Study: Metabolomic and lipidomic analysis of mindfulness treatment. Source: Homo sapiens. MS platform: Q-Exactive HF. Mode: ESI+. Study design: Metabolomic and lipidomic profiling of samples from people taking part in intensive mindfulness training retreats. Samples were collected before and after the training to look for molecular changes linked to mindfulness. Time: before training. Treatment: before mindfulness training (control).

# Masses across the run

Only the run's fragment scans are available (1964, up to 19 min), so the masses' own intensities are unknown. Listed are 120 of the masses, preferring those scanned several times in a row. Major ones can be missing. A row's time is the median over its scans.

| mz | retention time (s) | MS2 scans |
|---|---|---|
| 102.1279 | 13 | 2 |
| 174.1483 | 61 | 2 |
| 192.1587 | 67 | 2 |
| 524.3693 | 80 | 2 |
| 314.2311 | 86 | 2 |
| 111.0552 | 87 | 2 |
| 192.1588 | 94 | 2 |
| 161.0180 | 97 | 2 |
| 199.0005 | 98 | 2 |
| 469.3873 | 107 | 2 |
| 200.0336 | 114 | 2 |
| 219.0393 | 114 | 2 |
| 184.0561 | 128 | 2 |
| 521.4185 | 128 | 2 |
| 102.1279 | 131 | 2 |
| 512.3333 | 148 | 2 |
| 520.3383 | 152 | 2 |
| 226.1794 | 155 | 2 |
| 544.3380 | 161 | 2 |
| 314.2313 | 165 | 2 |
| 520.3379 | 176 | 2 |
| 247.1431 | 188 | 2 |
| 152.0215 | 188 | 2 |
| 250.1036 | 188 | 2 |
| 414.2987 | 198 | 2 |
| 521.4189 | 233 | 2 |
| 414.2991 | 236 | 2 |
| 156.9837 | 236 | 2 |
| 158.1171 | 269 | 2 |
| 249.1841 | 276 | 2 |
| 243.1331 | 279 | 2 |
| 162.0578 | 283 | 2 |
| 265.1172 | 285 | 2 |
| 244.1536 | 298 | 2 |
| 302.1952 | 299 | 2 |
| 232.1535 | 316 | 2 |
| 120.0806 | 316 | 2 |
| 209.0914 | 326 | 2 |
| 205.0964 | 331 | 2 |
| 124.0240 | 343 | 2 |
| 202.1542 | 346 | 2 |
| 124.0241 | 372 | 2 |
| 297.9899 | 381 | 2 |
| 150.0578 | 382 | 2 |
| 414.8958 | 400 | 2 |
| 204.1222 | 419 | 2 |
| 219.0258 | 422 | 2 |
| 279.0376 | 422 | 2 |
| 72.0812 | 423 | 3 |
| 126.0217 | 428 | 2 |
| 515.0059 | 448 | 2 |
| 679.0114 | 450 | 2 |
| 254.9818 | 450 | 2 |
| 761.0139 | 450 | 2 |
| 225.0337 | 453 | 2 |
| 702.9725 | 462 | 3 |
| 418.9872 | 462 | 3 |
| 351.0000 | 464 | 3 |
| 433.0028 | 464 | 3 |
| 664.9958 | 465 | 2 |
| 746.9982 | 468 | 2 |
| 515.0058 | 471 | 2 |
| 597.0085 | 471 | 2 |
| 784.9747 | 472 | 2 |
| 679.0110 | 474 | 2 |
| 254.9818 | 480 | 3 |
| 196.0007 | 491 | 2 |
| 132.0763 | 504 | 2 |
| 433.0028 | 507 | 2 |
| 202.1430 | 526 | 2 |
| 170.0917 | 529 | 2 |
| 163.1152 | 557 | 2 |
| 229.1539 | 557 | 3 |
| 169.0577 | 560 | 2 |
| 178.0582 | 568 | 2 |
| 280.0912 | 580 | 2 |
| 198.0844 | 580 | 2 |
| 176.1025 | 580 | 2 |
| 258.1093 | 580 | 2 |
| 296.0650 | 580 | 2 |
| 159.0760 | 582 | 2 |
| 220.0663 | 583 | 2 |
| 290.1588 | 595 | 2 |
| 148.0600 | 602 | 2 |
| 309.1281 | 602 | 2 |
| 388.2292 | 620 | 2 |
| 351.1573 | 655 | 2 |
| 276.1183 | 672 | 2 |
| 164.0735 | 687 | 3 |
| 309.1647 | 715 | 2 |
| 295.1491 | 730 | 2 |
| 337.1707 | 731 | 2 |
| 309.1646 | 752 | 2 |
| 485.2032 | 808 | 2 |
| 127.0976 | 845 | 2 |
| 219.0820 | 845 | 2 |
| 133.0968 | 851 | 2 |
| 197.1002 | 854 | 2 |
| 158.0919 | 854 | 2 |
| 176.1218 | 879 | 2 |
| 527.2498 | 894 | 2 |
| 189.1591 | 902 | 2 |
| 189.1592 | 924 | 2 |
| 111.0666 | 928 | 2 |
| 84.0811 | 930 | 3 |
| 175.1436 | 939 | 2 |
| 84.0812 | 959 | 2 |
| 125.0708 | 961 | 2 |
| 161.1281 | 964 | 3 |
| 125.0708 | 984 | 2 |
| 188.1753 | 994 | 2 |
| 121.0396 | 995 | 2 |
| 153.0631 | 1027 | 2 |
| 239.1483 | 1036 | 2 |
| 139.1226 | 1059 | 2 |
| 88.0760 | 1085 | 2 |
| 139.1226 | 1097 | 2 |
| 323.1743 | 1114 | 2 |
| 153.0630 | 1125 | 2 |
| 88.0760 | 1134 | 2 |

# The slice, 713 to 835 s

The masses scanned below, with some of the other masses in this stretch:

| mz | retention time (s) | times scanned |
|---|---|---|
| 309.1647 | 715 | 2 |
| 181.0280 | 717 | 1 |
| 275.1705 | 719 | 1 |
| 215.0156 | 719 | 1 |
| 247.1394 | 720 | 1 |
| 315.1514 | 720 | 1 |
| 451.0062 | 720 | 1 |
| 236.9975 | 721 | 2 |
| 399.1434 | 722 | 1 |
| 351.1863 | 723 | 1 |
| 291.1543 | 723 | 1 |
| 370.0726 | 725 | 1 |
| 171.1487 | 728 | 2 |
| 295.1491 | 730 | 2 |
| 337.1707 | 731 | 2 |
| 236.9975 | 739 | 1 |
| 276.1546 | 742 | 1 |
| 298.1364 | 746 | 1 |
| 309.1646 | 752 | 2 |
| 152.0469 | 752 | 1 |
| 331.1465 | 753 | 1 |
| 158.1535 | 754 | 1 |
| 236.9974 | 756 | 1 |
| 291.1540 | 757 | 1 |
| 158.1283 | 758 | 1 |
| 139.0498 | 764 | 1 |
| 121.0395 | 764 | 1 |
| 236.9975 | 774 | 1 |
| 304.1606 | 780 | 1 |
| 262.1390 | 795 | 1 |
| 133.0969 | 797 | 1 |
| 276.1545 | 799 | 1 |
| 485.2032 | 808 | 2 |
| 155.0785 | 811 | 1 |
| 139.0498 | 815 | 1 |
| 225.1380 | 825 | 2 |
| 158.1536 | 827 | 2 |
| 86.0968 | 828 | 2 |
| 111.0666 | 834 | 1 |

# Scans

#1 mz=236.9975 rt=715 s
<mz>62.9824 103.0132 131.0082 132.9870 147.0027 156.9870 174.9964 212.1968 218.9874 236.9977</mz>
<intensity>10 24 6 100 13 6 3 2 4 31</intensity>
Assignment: Likely inorganic or metal-containing ion. A better scan would help confirm this. (p = 0.78)

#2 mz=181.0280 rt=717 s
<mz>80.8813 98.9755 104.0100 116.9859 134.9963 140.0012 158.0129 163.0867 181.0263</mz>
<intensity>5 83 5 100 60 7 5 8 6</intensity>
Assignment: Reads as calcium adduct ion (CaC9H10Na+). (p = 0.95)

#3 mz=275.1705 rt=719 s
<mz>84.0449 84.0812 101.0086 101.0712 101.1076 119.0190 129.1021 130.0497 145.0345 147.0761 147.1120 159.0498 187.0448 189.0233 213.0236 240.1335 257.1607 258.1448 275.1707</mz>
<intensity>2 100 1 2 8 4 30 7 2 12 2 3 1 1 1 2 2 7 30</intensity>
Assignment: Tentatively Lys-Gln, NCCCCC(N)C(=O)NC(CCC(N)=O)C(=O)O or a related isomer (C11H22N4O4, [M+H]+). (p = 0.59). Likely class: Carboxylic acids and derivatives.
Annotated peaks:
84.0812: C5H10N+
101.1076: C5H13N2+
129.1021: C6H13N2O+
130.0497: C5H8NO3+
147.0761: C5H11N2O3+
258.1448: C11H20N3O4+ loss of NH3
275.1707: C11H23N4O4+ precursor

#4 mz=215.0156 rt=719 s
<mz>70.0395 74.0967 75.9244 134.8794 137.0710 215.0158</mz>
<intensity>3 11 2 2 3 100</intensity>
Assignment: Not annotated.

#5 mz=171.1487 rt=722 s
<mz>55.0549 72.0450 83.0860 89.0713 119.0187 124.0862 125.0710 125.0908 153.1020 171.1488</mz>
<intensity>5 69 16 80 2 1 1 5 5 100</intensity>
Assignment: C9H19N2O+; most likely C9H18N2O as [M+H]+. No structure assigned. (p = 0.90).
Chance of each structure for C9H18N2O [M+H]+:
3-Cyclohexyl-1,1-dimethylurea, CN(C)C(=O)NC1CCCCC1, p=0.28
other, p=0.72
Annotated peaks:
55.0549: C4H7+
72.0450: C3H6NO+ loss of C6H13N
83.0860: C6H11+ loss of C3H8N2O
89.0713: C3H9N2O+ loss of C6H10
171.1488: C9H19N2O+ precursor

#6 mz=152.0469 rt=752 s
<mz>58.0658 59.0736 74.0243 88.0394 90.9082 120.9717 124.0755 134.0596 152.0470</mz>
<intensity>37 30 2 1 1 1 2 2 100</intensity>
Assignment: By mass alone: 74.0243 C2H4NO2+.

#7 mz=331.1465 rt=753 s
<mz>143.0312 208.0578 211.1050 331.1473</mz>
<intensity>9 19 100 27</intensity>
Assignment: Ion formula probably C12H24N2NaO7+. (p = 0.64).
Chance of each structure for C12H24N2O7 [M+Na]+:
NCCOCCOCC(=O)NCCOCCOCC(=O)O, p=0.12
NC(CCCCNC(C=O)C(O)C(O)C(O)CO)C(=O)O, p=0.04
other, p=0.84
Annotated peaks:
143.0312: C4H8NaO4+
211.1050: C8H16N2NaO3+
331.1473: C12H24N2NaO7+ precursor

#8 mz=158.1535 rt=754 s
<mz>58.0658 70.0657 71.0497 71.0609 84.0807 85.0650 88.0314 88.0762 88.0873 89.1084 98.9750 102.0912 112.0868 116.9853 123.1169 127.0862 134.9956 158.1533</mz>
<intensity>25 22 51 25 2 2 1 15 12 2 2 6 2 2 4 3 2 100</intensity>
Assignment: Ion formula probably C9H20NO+. This spectrum alone may not be enough to confirm it. (p = 0.84).
Chance of each structure for C9H19NO [M+H]+:
2,2,6,6-Tetramethyl-4-piperidinol, CC1(C)CC(O)CC(C)(C)N1, p=0.48
other, p=0.52
Annotated peaks:
58.0658: C3H8N+
70.0657: C4H8N+ loss of C5H12O
71.0497: C4H7O+ loss of C5H13N
88.0762: C4H10NO+ loss of C5H10
102.0912: C5H12NO+ loss of C4H8
123.1169: C9H15+ loss of H2O + NH3
158.1533: C9H20NO+ precursor

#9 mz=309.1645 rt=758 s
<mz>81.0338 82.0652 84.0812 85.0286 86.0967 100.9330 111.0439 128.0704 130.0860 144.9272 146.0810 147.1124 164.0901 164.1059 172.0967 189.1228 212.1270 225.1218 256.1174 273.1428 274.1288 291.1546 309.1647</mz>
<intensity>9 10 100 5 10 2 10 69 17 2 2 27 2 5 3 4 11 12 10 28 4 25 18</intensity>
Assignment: Formula C12H24N2O7, ion [M+H]+. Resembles fructosyl-lysine (NC(CCCCNCC(=O)C(O)C(O)C(O)CO)C(=O)O) but not peak for peak; possibly an isomer. Compound class: Organic acids and derivatives / Carboxylic acids and derivatives.
Annotated peaks:
81.0338: C5H5O+
82.0652: C5H8N+
84.0812: C5H10N+
85.0286: C4H5O2+
86.0967: C5H12N+
111.0439: C6H7O2+
128.0704: C6H10NO2+
130.0860: C6H12NO2+
146.0810: C6H12NO3+
147.1124: C6H15N2O2+
256.1174: C12H18NO5+ loss of 2 H2O + NH3
291.1546: C12H23N2O6+ loss of H2O
309.1647: C12H25N2O7+ precursor

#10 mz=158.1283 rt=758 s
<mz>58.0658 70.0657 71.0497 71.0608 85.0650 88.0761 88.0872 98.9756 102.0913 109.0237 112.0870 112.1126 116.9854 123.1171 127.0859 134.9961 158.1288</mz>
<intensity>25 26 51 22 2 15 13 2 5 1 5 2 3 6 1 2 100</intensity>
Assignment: C7H16N3O+; most likely C7H15N3O as [M+H]+. No structure assigned. (p = 0.84).
Annotated peaks:
58.0658: C3H8N+
70.0657: C4H8N+ loss of C3H8N2O
71.0497: C4H7O+ loss of C3H9N3
71.0608: C3H7N2+ loss of C4H9NO
85.0650: C5H9O+ loss of C2H7N3
88.0761: C4H10NO+ loss of C3H6N2
88.0872: C3H10N3+ loss of C4H6O
102.0913: C5H12NO+ loss of C2H4N2
112.0870: C5H10N3+ loss of C2H6O
158.1288: C7H16N3O+ precursor

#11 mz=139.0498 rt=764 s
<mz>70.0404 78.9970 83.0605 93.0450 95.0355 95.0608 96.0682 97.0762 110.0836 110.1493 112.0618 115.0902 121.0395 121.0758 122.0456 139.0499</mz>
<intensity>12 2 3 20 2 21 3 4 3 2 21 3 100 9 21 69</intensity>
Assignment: Tentatively Urocanic acid, O=C(O)C=Cc1cnc[nH]1 (C6H6N2O2, [M+H]+). (p = 0.65).
Chance of each structure for C6H6N2O2 [M+H]+:
Urocanic acid, O=C(O)C=Cc1cnc[nH]1, p=0.65
other, p=0.35
Annotated peaks:
93.0450: C5H5N2+ loss of CH2O2
95.0608: C5H7N2+ loss of CO2
121.0395: C6H5N2O+ loss of H2O
139.0499: C6H7N2O2+ precursor

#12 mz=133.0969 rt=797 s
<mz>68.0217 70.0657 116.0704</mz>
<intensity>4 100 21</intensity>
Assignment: C5H13N2O2+; most likely C5H12N2O2 as [M+H]+. No structure assigned. (p = 0.88). Likely class: Carboxylic acids and derivatives.
Chance of each structure for C5H12N2O2 [M+H]+:
Ornithine, NCCCC(N)C(=O)O, p=0.27
other, p=0.73
Annotated peaks:
70.0657: C4H8N+ loss of CH5NO2
116.0704: C5H10NO2+ loss of NH3

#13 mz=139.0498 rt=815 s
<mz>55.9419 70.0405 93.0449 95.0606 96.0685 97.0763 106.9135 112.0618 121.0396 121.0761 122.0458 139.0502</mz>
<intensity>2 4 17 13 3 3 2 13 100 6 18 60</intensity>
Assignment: Tentatively Urocanic acid, O=C(O)C=Cc1cnc[nH]1 (C6H6N2O2, [M+H]+). (p = 0.65).
Chance of each structure for C6H6N2O2 [M+H]+:
Urocanic acid, O=C(O)C=Cc1cnc[nH]1, p=0.65
other, p=0.35
Annotated peaks:
93.0449: C5H5N2+ loss of CH2O2
95.0606: C5H7N2+ loss of CO2
121.0396: C6H5N2O+ loss of H2O
139.0502: C6H7N2O2+ precursor

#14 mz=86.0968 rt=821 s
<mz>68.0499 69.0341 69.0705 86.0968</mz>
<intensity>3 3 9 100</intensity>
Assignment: Ion formula probably C5H12N+. (p = 0.74).
Annotated peaks:
69.0705: C5H9+ loss of NH3
86.0968: C5H12N+ precursor

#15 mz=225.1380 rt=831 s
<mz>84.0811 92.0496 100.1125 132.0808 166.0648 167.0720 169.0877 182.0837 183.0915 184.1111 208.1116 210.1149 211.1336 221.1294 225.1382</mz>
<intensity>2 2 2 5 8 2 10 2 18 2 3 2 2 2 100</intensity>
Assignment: C15H17N2+; most likely C15H16N2 as [M+H]+. No structure assigned. (p = 0.87).
Annotated peaks:
84.0811: C5H10N+
92.0496: C6H6N+
132.0808: C9H10N+ loss of C6H7N
166.0648: C12H8N+ loss of C3H9N
167.0720: C12H9N+•
169.0877: C12H11N+•
183.0915: C12H11N2+ loss of C3H6
208.1116: C15H14N+ loss of NH3
210.1149: C14H14N2+•
225.1382: C15H17N2+ precursor

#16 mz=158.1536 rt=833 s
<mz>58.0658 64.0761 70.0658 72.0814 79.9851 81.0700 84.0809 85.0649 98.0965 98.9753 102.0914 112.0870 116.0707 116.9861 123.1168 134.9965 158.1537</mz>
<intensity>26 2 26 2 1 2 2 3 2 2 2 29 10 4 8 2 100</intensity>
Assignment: C9H20NO+; most likely C9H19NO as [M+H]+. No structure assigned. (p = 0.84).
Chance of each structure for C9H19NO [M+H]+:
2,2,6,6-Tetramethyl-4-piperidinol, CC1(C)CC(O)CC(C)(C)N1, p=0.23
other, p=0.77
Annotated peaks:
58.0658: C3H8N+
70.0658: C4H8N+ loss of C5H12O
72.0814: C4H10N+ loss of C5H10O
81.0700: C6H9+
84.0809: C5H10N+ loss of C4H10O
85.0649: C5H9O+ loss of C4H11N
98.0965: C6H12N+ loss of C3H8O
102.0914: C5H12NO+ loss of C4H8
123.1168: C9H15+ loss of H2O + NH3
158.1537: C9H20NO+ precursor

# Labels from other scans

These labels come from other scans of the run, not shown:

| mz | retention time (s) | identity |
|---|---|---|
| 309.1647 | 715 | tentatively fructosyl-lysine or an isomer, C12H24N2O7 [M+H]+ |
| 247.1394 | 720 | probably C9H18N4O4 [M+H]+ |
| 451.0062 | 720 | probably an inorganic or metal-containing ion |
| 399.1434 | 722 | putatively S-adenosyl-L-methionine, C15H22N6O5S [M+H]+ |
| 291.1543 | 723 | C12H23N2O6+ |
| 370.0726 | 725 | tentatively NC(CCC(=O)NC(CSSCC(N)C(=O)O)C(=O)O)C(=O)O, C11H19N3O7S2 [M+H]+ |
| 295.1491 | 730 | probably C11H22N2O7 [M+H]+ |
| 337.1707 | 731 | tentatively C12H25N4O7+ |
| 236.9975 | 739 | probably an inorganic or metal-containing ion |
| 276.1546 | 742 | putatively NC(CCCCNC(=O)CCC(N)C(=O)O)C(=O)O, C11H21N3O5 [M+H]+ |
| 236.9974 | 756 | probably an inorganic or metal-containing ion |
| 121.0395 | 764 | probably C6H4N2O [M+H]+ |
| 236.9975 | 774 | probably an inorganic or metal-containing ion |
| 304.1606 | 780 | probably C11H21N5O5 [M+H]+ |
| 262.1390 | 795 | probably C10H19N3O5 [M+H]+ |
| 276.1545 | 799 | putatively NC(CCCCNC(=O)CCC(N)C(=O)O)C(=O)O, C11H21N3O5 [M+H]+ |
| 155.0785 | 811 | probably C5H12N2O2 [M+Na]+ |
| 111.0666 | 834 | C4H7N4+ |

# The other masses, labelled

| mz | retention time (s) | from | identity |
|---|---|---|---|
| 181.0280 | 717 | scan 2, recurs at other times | probably a calcium adduct ion (perhaps background, or a peak's tail) |
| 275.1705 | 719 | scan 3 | tentatively Lys-Gln or an isomer, C11H22N4O4 [M+H]+ |
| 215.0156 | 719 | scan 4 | unassigned |
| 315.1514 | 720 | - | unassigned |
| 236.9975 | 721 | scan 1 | probably an inorganic or metal-containing ion |
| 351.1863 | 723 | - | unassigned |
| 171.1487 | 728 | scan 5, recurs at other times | probably C9H18N2O [M+H]+ (perhaps background, or a peak's tail) |
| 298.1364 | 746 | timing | probably [M+Na]+ of the molecule that gives 276.1546 (putatively NC(CCCCNC(=O)CCC(N)C(=O)O)C(=O)O) |
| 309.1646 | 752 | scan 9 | tentatively fructosyl-lysine or an isomer, C12H24N2O7 [M+H]+ |
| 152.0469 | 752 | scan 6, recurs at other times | unassigned (perhaps background, or a peak's tail) |
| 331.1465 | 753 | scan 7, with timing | probably [M+Na]+ of the molecule that gives 309.1646 (tentatively fructosyl-lysine or an isomer) |
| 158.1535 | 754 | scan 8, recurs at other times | tentatively C9H20NO+ (perhaps background, or a peak's tail) |
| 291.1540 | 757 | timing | probably [M+H-H2O]+ of the molecule that gives 309.1646 (tentatively fructosyl-lysine or an isomer) |
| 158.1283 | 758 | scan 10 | probably C7H15N3O [M+H]+ |
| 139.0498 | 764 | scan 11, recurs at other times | tentatively Urocanic acid, C6H6N2O2 [M+H]+ (perhaps background, or a peak's tail) |
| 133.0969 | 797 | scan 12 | probably C5H12N2O2 [M+H]+ |
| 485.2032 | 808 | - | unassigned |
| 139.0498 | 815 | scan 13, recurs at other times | tentatively Urocanic acid, C6H6N2O2 [M+H]+ (perhaps background, or a peak's tail) |
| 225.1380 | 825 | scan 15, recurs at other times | probably C15H16N2 [M+H]+ (perhaps background, or a peak's tail) |
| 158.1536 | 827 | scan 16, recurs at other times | probably C9H19NO [M+H]+ (perhaps background, or a peak's tail) |
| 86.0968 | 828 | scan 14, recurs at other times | tentatively C5H12N+ (perhaps background, or a peak's tail) |

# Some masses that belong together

- At 742 s, 2 masses probably come from one molecule, putatively NC(CCCCNC(=O)CCC(N)C(=O)O)C(=O)O (C11H21N3O5): 276.1546 [M+H]+ and 298.1364 [M+Na]+.
- At 752 s, 3 masses probably come from one molecule, tentatively fructosyl-lysine or an isomer (C12H24N2O7): 309.1646 [M+H]+, 331.1465 [M+Na]+ and 291.1540 [M+H-H2O]+.